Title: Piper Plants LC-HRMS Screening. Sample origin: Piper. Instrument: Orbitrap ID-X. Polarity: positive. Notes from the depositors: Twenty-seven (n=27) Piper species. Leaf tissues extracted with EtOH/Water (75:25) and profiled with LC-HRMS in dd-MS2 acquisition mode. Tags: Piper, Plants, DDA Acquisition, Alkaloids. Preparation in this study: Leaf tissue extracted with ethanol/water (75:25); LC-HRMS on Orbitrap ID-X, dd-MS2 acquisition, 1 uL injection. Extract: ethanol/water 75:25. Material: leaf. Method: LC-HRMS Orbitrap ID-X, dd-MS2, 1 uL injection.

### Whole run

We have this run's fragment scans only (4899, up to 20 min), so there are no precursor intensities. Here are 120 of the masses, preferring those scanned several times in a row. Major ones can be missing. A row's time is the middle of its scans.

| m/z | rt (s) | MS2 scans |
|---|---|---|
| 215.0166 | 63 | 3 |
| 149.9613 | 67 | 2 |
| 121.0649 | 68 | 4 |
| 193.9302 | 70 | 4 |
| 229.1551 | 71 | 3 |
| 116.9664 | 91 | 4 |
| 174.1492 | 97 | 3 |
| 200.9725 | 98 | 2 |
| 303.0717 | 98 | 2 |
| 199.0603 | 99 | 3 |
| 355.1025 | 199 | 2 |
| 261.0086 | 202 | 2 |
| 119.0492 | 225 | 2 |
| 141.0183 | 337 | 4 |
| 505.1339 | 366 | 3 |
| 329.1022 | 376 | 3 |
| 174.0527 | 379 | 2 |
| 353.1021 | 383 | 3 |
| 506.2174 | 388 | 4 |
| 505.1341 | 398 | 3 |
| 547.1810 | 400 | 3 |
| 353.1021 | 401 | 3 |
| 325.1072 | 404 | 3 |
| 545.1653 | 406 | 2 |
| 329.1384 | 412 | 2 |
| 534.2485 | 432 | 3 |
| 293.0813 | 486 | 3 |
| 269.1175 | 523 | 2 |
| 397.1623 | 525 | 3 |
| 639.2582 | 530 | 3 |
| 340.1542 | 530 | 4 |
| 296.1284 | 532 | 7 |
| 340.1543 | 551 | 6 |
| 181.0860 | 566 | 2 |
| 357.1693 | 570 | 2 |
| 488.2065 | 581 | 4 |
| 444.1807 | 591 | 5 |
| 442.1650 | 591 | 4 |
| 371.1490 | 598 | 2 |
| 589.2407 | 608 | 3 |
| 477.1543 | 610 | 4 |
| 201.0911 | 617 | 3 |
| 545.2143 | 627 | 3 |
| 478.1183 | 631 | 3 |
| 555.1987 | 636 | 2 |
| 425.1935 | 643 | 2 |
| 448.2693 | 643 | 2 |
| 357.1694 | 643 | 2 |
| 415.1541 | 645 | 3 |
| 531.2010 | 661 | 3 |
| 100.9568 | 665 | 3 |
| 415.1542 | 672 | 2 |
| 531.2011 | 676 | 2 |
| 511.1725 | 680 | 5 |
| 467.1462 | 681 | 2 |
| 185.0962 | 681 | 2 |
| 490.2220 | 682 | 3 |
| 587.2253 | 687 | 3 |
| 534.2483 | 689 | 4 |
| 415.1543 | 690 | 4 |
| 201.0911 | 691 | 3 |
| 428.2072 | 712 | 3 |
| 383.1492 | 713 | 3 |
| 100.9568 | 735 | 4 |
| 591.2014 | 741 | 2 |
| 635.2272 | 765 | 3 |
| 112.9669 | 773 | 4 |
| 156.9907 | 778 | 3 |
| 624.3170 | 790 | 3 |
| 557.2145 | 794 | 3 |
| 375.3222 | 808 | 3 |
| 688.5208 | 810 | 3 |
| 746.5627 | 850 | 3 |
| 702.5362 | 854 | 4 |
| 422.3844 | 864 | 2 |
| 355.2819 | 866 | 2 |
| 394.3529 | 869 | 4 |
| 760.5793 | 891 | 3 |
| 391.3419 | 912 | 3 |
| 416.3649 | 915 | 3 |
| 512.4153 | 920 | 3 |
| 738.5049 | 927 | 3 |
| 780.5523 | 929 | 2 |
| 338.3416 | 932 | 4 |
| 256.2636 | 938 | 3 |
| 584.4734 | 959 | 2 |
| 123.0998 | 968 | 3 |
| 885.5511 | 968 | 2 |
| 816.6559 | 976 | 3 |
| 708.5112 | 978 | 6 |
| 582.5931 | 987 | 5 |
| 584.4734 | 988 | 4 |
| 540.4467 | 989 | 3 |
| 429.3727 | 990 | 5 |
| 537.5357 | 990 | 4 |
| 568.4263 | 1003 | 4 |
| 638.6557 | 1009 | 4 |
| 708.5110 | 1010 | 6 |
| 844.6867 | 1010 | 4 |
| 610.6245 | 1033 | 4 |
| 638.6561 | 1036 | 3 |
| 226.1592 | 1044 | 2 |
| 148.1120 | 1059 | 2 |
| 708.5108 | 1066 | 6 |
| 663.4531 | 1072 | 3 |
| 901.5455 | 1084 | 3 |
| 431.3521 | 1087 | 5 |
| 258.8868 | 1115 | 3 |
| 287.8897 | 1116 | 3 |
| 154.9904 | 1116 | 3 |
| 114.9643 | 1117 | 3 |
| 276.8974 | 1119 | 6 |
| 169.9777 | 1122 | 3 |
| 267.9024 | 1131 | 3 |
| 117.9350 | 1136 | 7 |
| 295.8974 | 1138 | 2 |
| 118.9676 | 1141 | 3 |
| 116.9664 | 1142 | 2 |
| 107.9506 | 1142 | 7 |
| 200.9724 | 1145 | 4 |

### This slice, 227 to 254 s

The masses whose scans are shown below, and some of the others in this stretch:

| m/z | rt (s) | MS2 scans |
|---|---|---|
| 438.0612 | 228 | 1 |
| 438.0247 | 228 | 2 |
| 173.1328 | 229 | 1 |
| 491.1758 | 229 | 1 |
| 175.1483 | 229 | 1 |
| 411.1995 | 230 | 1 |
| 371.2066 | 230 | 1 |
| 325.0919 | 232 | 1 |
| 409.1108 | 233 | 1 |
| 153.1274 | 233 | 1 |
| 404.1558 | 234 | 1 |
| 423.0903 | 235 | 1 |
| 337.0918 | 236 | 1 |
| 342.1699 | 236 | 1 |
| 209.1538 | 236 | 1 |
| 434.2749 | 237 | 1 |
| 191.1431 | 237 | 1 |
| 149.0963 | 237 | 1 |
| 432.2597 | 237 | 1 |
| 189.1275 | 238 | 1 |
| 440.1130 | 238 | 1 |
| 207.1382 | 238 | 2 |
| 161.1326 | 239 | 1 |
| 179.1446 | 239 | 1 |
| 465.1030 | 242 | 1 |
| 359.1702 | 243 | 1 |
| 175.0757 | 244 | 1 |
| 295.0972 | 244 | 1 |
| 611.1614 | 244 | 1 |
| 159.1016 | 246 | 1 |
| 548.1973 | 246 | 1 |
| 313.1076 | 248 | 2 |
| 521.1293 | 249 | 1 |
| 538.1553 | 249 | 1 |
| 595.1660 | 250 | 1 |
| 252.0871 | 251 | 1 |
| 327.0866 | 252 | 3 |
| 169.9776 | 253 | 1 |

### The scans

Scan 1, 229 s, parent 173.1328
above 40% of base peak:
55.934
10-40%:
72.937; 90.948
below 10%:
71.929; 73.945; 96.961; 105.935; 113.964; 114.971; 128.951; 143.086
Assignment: Reads as inorganic or metal-containing ion.

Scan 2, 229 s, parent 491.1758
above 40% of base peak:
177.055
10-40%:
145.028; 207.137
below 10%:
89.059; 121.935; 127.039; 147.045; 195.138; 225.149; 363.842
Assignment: Best ion formula, uncertain: C21H31O13+.
Assigned peaks:
- m/z 89.059 C4H9O2+
- m/z 127.039 C6H7O3+
- m/z 145.028 C9H5O2+
- m/z 177.055 C10H9O3+
- m/z 195.138 C12H19O2+
- m/z 207.137 C13H19O2+
- m/z 225.149 C13H21O3+

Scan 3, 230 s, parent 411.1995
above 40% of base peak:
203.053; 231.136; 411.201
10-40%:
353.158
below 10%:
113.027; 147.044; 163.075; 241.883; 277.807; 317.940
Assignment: Likely formula C19H32O8 ([M+Na]+, ion C19H32NaO8+).
Chance of each structure for C19H32O8 [M+Na]+:
- CC(=O)CC(O)C1=C(C)CC(OC2OC(CO)C(O)C(O)C2O)CC1(C)C (in silico) (0.06)
- CC(=O)CCC1=C(C)C(OC2OC(CO)C(O)C(O)C2O)C(O)CC1(C)C (0.03)
- Rehmaionoside C, CC(=O)C=CC1(O)C(C)(C)CCCC1(C)OC1OC(CO)C(O)C(O)C1O (0.03)
- not listed (0.88)
Assigned peaks:
- m/z 147.044 C9H7O2+
- m/z 163.075 C10H11O2+
- m/z 203.053 C6H12NaO6+
- m/z 353.158 C16H26NaO7+ (C3H6O lost)
- m/z 411.201 precursor

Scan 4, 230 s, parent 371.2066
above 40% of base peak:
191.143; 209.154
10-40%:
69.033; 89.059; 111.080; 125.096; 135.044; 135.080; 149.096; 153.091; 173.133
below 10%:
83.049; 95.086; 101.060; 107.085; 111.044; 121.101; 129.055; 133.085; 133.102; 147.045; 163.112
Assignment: Level 3: related to the [M+H]+ ion of icariside B5, CC1=CC(=O)CC(C)(C)C1(O)CCC(C)OC1OC(CO)C(O)C(O)C1O, with -H2O (-18.0106 Da). Ion formula C19H31O7+. Treat the relationship as a lead only.
Assigned peaks:
- m/z 69.033 C4H5O+
- m/z 83.049 C5H7O+
- m/z 95.086 C7H11+
- m/z 107.085 C8H11+
- m/z 111.080 C7H11O+
- m/z 121.101 C9H13+
- m/z 125.096 C8H13O+
- m/z 133.102 C10H13+
- m/z 135.080 C9H11O+
- m/z 149.096 C10H13O+
- m/z 153.091 C9H13O2+
- m/z 173.133 C13H17+
- m/z 191.143 C13H19O+
- m/z 209.154 C13H21O2+

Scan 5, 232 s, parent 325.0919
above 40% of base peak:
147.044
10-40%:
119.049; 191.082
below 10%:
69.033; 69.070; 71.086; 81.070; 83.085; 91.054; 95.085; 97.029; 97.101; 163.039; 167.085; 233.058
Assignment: Composition C15H17O8+; not identified further. Class: Cinnamic acids and derivatives.
Assigned peaks:
- m/z 69.033 C4H5O+
- m/z 69.070 C5H9+
- m/z 71.086 C5H11+
- m/z 81.070 C6H9+
- m/z 91.054 C7H7+
- m/z 95.085 C7H11+
- m/z 97.101 C7H13+
- m/z 119.049 C8H7O+
- m/z 147.044 C9H7O2+
- m/z 163.039 C9H7O3+
- m/z 167.085 C13H11+

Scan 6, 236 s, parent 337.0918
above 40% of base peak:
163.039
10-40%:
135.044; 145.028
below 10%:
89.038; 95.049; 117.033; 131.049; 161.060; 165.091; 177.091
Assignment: Likely formula C16H16O8 ([M+H]+, ion C16H17O8+).
Chance of each structure for C16H16O8 [M+H]+:
- Dactylifric acid, O=C(C=Cc1ccc(O)c(O)c1)OC1C=C(C(=O)O)CC(O)C1O (0.14)
- 3-Caffeoylquinic acid lactone, O=C(C=Cc1ccc(O)c(O)c1)OC1CC2(O)CC(OC2=O)C1O (0.09)
- 4-o-caffeoylshikimic acid, O=C(C=Cc1ccc(O)c(O)c1)OC1C(O)C=C(C(=O)O)CC1O (0.07)
- O=C(C=Cc1ccc(O)c(O)c1)OC12CC(O)C(O)C(C1)OC2=O (0.05)
- not listed (0.65)
Assigned peaks:
- m/z 95.049 C6H7O+
- m/z 117.033 C8H5O+
- m/z 131.049 C9H7O+
- m/z 135.044 C8H7O2+
- m/z 145.028 C9H5O2+
- m/z 163.039 C9H7O3+

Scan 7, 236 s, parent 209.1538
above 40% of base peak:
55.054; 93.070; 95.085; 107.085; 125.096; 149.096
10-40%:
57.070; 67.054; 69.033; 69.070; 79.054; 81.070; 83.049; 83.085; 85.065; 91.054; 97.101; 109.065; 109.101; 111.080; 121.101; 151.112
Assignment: Composition C13H21O2+; not identified further.
Assigned peaks:
- m/z 55.054 C4H7+
- m/z 57.070 C4H9+
- m/z 67.054 C5H7+
- m/z 69.033 C4H5O+
- m/z 69.070 C5H9+
- m/z 79.054 C6H7+
- m/z 81.070 C6H9+
- m/z 83.049 C5H7O+
- m/z 83.085 C6H11+
- m/z 85.065 C5H9O+
- m/z 91.054 C7H7+
- m/z 93.070 C7H9+
- m/z 95.085 C7H11+
- m/z 97.101 C7H13+
- m/z 107.085 C8H11+
- m/z 109.065 C7H9O+
- m/z 109.101 C8H13+
- m/z 111.080 C7H11O+ (C6H10O lost)
- m/z 121.101 C9H13+ (C4H8O2 lost)
- m/z 125.096 C8H13O+ (C5H8O lost)
- m/z 149.096 C10H13O+ (C3H8O lost)
- m/z 151.112 C10H15O+ (C3H6O lost)

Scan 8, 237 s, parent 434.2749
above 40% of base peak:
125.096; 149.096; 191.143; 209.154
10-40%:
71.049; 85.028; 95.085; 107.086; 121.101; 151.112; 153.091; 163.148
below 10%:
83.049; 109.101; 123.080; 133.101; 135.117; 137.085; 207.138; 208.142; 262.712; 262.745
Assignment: Likely formula C21H36O8 ([M+NH4]+, ion C21H40NO8+).
Assigned peaks:
- m/z 71.049 C4H7O+
- m/z 83.049 C5H7O+
- m/z 85.028 C4H5O2+
- m/z 95.085 C7H11+
- m/z 107.086 C8H11+
- m/z 109.101 C8H13+
- m/z 121.101 C9H13+
- m/z 123.080 C8H11O+
- m/z 125.096 C8H13O+
- m/z 133.101 C10H13+
- m/z 135.117 C10H15+
- m/z 149.096 C10H13O+
- m/z 151.112 C10H15O+
- m/z 153.091 C9H13O2+
- m/z 163.148 C12H19+
- m/z 191.143 C13H19O+
- m/z 207.138 C13H19O2+
- m/z 209.154 C13H21O2+

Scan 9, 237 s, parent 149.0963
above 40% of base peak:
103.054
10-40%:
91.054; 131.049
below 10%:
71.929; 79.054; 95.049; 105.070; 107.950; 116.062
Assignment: Composition C10H13O+; not identified further.
Assigned peaks:
- m/z 79.054 C6H7+ (C4H6O lost)
- m/z 91.054 C7H7+ (C3H6O lost)
- m/z 95.049 C6H7O+ (C4H6 lost)
- m/z 103.054 C8H7+ (C2H6O lost)
- m/z 105.070 C8H9+ (C2H4O lost)

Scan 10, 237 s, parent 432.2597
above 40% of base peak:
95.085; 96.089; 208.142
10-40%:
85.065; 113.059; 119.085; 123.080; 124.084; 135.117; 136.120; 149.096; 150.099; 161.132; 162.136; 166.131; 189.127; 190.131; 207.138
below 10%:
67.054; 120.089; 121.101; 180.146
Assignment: Likely formula C21H34O8 ([M+NH4]+, ion C21H38NO8+). A better scan would help confirm this.
Assigned peaks:
- m/z 67.054 C5H7+
- m/z 85.065 C5H9O+
- m/z 95.085 C7H11+
- m/z 113.059 C6H9O2+
- m/z 119.085 C9H11+
- m/z 121.101 C9H13+
- m/z 123.080 C8H11O+
- m/z 135.117 C10H15+
- m/z 149.096 C10H13O+
- m/z 161.132 C12H17+
- m/z 189.127 C13H17O+
- m/z 207.138 C13H19O2+

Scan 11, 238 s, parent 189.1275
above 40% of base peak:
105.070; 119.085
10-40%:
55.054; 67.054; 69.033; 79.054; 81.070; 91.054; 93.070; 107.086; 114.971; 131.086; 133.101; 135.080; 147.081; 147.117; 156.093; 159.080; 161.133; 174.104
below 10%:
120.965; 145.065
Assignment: Composition C13H17O+; not identified further.
Assigned peaks:
- m/z 55.054 C4H7+
- m/z 67.054 C5H7+
- m/z 69.033 C4H5O+
- m/z 79.054 C6H7+
- m/z 81.070 C6H9+
- m/z 91.054 C7H7+ (C6H10O lost)
- m/z 93.070 C7H9+ (C6H8O lost)
- m/z 105.070 C8H9+ (C5H8O lost)
- m/z 107.086 C8H11+ (C5H6O lost)
- m/z 119.085 C9H11+ (C4H6O lost)
- m/z 131.086 C10H11+ (C3H6O lost)
- m/z 133.101 C10H13+ (C3H4O lost)
- m/z 135.080 C9H11O+ (C4H6 lost)
- m/z 145.065 C10H9O+ (C3H8 lost)
- m/z 147.081 C10H11O+ (C3H6 lost)
- m/z 147.117 C11H15+ (C2H2O lost)
- m/z 156.093 C12H12+•
- m/z 159.080 C11H11O+ (C2H6 lost)
- m/z 161.133 C12H17+ (CO lost)
- m/z 174.104 C12H14O+•

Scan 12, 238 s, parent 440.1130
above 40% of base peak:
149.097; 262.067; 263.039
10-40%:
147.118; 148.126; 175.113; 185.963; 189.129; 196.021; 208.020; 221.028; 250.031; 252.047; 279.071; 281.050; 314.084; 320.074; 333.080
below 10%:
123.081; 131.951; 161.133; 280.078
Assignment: No annotation.

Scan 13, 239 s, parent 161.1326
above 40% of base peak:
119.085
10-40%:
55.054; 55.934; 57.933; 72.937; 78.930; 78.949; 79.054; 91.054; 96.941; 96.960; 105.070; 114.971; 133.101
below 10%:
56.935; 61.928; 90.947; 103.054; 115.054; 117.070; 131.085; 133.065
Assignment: Composition C12H17+; not identified further.
Assigned peaks:
- m/z 55.054 C4H7+
- m/z 79.054 C6H7+ (C6H10 lost)
- m/z 91.054 C7H7+ (C5H10 lost)
- m/z 103.054 C8H7+ (C4H10 lost)
- m/z 105.070 C8H9+ (C4H8 lost)
- m/z 117.070 C9H9+ (C3H8 lost)
- m/z 119.085 C9H11+ (C3H6 lost)
- m/z 131.085 C10H11+ (C2H6 lost)
- m/z 133.101 C10H13+ (C2H4 lost)

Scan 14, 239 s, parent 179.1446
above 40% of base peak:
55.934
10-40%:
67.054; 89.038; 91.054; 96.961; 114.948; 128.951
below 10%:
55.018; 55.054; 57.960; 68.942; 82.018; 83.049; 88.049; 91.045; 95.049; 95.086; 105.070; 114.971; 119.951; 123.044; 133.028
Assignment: Low-mass fragments fit 105.070 C8H9+, 95.086 C7H11+, 95.049 C6H7O+, 91.054 C7H7+, 83.049 C5H7O+, 67.054 C5H7+, 55.054 C4H7+, 55.018 C3H3O+.

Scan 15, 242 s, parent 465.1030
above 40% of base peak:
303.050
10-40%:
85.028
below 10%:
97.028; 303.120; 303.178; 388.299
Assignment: Composition C21H21O12+; not identified further. Class: Flavonoids.
Assigned peaks:
- m/z 85.028 C4H5O2+
- m/z 303.050 C15H11O7+

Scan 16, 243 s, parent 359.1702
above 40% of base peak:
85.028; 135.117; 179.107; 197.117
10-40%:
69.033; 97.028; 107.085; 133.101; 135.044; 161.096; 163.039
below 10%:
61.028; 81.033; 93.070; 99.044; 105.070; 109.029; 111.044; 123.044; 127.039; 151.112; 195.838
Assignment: [M+H]+ of C17H26O8; a weak lead is CC1(C)CC(OC2OC(CO)C(O)C(O)C2O)CC2(C)OC(=O)C=C12 or something close to it. Class: Organooxygen compounds.
Assigned peaks:
- m/z 61.028 C2H5O2+
- m/z 69.033 C4H5O+
- m/z 81.033 C5H5O+
- m/z 85.028 C4H5O2+
- m/z 93.070 C7H9+
- m/z 97.028 C5H5O2+
- m/z 105.070 C8H9+
- m/z 107.085 C8H11+
- m/z 127.039 C6H7O3+
- m/z 133.101 C10H13+
- m/z 135.044 C8H7O2+
- m/z 135.117 C10H15+
- m/z 151.112 C10H15O+
- m/z 161.096 C11H13O+
- m/z 163.039 C9H7O3+
- m/z 179.107 C11H15O2+
- m/z 197.117 C11H17O3+

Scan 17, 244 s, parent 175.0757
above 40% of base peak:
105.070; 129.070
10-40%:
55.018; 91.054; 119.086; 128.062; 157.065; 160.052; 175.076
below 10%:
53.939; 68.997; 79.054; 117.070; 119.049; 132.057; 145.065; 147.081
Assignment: Composition C11H11O2+; not identified further.
Assigned peaks:
- m/z 55.018 C3H3O+
- m/z 68.997 C3HO2+
- m/z 91.054 C7H7+ (C4H4O2 lost)
- m/z 105.070 C8H9+ (C3H2O2 lost)
- m/z 117.070 C9H9+ (C2H2O2 lost)
- m/z 119.049 C8H7O+ (C3H4O lost)
- m/z 119.086 C9H11+ (C2O2 lost)
- m/z 128.062 C10H8+•
- m/z 129.070 C10H9+ (CH2O2 lost)
- m/z 145.065 C10H9O+ (CH2O lost)
- m/z 147.081 C10H11O+ (CO lost)
- m/z 157.065 C11H9O+ (H2O lost)
- m/z 160.052 C10H8O2+•
- m/z 175.076 precursor

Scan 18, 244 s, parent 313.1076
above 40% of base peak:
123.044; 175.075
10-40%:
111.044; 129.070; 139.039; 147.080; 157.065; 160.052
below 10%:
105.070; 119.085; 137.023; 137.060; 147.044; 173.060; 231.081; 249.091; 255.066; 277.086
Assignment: Composition C18H17O5+; not identified further.
Assigned peaks:
- m/z 105.070 C8H9+
- m/z 111.044 C6H7O2+
- m/z 123.044 C7H7O2+
- m/z 129.070 C10H9+
- m/z 137.023 C7H5O3+
- m/z 137.060 C8H9O2+
- m/z 139.039 C7H7O3+
- m/z 147.080 C10H11O+
- m/z 157.065 C11H9O+
- m/z 160.052 C10H8O2+•
- m/z 173.060 C11H9O2+
- m/z 175.075 C11H11O2+
- m/z 249.091 C17H13O2+ (CH2O2 + H2O lost)

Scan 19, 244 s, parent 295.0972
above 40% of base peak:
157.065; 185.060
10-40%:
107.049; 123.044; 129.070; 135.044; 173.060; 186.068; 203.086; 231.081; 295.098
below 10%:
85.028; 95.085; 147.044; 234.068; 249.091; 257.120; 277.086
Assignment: Composition C18H15O4+; not identified further.
Assigned peaks:
- m/z 85.028 C4H5O2+
- m/z 107.049 C7H7O+
- m/z 123.044 C7H7O2+
- m/z 129.070 C10H9+
- m/z 135.044 C8H7O2+
- m/z 147.044 C9H7O2+
- m/z 157.065 C11H9O+
- m/z 173.060 C11H9O2+
- m/z 185.060 C12H9O2+
- m/z 186.068 C12H10O2+•
- m/z 203.086 C16H11+ (C2H4O4 lost)
- m/z 231.081 C17H11O+ (CH2O2 + H2O lost)
- m/z 249.091 C17H13O2+ (CH2O2 lost)
- m/z 277.086 C18H13O3+ (H2O lost)
- m/z 295.098 precursor

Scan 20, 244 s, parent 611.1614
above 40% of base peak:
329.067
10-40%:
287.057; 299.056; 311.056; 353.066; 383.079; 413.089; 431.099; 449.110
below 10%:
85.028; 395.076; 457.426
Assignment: Composition C27H31O16+; not identified further. A better scan would help confirm this.

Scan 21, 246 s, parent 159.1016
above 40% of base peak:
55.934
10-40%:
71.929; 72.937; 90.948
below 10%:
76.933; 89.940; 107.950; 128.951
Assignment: Best ion formula, uncertain: C8H15O3+. This spectrum alone may not be enough to confirm it. Much of the strong signal is not assigned to this ion.

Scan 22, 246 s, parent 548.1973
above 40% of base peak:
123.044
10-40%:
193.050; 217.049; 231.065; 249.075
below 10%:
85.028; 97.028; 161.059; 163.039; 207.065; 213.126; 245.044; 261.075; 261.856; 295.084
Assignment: Low-mass fragments fit 123.044 C7H7O2+, 97.028 C5H5O2+, 85.028 C4H5O2+.

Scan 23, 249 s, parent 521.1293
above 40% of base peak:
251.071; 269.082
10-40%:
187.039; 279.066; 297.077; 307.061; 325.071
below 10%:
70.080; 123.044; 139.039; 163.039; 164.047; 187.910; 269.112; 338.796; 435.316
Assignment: Best ion formula, uncertain: C24H25O13+.

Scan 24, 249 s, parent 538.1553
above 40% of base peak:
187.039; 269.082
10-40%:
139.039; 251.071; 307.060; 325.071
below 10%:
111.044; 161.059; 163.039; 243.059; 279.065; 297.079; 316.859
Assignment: Best ion formula, uncertain: C24H28NO13+.

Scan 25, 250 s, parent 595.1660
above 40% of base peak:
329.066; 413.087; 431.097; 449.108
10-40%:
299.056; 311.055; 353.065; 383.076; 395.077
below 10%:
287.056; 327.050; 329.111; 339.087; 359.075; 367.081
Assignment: Composition C27H31O15+; not identified further.
Assigned peaks:
- m/z 287.056 C15H11O6+
- m/z 299.056 C16H11O6+
- m/z 311.055 C17H11O6+
- m/z 327.050 C17H11O7+
- m/z 329.066 C17H13O7+
- m/z 353.065 C19H13O7+
- m/z 359.075 C18H15O8+
- m/z 367.081 C20H15O7+
- m/z 383.076 C20H15O8+
- m/z 413.087 C21H17O9+
- m/z 431.097 C21H19O10+
- m/z 449.108 C21H21O11+

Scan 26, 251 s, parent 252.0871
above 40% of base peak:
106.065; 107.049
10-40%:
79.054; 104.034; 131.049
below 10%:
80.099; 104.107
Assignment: Likely formula C12H13NO5 ([M+H]+, ion C12H14NO5+).
Chance of each structure for C12H13NO5 [M+H]+:
- O=C(O)CC(=O)NC(CC(=O)O)c1ccccc1 (in silico) (0.22)
- not listed (0.78)
Assigned peaks:
- m/z 79.054 C6H7+
- m/z 104.034 C3H6NO3+
- m/z 106.065 C7H8N+
- m/z 107.049 C7H7O+
- m/z 131.049 C9H7O+

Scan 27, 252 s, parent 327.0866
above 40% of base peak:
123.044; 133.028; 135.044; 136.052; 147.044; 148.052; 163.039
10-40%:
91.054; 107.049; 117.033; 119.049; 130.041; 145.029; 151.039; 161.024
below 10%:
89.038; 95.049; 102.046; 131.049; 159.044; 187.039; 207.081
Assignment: Likely formula C18H14O6 ([M+H]+, ion C18H15O6+).
Assigned peaks:
- m/z 89.038 C7H5+
- m/z 91.054 C7H7+
- m/z 95.049 C6H7O+
- m/z 107.049 C7H7O+
- m/z 117.033 C8H5O+
- m/z 119.049 C8H7O+
- m/z 123.044 C7H7O2+
- m/z 130.041 C9H6O+•
- m/z 131.049 C9H7O+
- m/z 133.028 C8H5O2+
- m/z 135.044 C8H7O2+
- m/z 136.052 C8H8O2+•
- m/z 145.029 C9H5O2+
- m/z 147.044 C9H7O2+
- m/z 148.052 C9H8O2+•
- m/z 151.039 C8H7O3+
- m/z 159.044 C10H7O2+
- m/z 161.024 C9H5O3+
- m/z 163.039 C9H7O3+
- m/z 187.039 C11H7O3+
- m/z 207.081 C15H11O+

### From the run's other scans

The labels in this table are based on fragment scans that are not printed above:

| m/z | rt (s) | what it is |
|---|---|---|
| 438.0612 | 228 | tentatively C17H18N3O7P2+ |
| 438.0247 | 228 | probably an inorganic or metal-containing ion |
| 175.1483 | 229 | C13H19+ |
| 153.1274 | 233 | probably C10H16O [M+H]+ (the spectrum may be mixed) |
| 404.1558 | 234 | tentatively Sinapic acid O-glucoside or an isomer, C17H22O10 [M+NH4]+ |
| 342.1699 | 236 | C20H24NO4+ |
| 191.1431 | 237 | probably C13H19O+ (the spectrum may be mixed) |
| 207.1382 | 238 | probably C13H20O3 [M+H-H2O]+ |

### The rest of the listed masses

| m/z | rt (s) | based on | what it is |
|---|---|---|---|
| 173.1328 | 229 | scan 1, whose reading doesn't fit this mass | unassigned |
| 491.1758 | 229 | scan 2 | tentatively C21H31O13+ |
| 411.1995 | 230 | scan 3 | probably C19H32O8 [M+Na]+ |
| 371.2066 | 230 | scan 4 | C19H31O7+ |
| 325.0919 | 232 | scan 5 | C15H17O8+ |
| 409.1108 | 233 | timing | probably [M+Na]+ of the molecule that gives 404.1558 (tentatively Sinapic acid O-glucoside or an isomer) |
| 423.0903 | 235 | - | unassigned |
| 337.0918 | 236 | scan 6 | probably C16H16O8 [M+H]+ |
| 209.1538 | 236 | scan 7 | C13H21O2+ |
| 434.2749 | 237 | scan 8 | probably C21H36O8 [M+NH4]+ |
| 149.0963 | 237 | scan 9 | C10H13O+ |
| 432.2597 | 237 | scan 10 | probably C21H34O8 [M+NH4]+ |
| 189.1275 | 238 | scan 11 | C13H17O+ |
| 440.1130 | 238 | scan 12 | unassigned |
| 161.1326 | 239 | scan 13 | C12H17+ |
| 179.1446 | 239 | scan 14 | unassigned |
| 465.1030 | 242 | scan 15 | C21H21O12+ |
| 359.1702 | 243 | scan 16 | tentatively CC1(C)CC(OC2OC(CO)C(O)C(O)C2O)CC2(C)OC(=O)C=C12 or an isomer, C17H26O8 [M+H]+ |
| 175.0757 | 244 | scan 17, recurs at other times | C11H11O2+ (perhaps background, or a peak's tail) |
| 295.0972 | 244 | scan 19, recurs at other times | C18H15O4+ (perhaps background, or a peak's tail) |
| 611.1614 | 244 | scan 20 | probably C27H31O16+ |
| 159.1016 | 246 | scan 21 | tentatively C8H15O3+ (the spectrum may be mixed) |
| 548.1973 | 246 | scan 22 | unassigned |
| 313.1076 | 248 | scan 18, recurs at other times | C18H17O5+ (perhaps background, or a peak's tail) |
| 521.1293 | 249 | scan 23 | tentatively C24H25O13+ |
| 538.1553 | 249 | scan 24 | tentatively C24H28NO13+ |
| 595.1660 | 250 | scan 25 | C27H31O15+ |
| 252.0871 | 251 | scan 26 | probably C12H13NO5 [M+H]+ |
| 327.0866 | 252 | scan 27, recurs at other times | probably C18H14O6 [M+H]+ (perhaps background, or a peak's tail) |
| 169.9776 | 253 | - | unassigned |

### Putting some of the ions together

- At 234 s, 2 masses probably come from one molecule, tentatively Sinapic acid O-glucoside or an isomer (C17H22O10): 404.1558 [M+NH4]+ and 409.1108 [M+Na]+.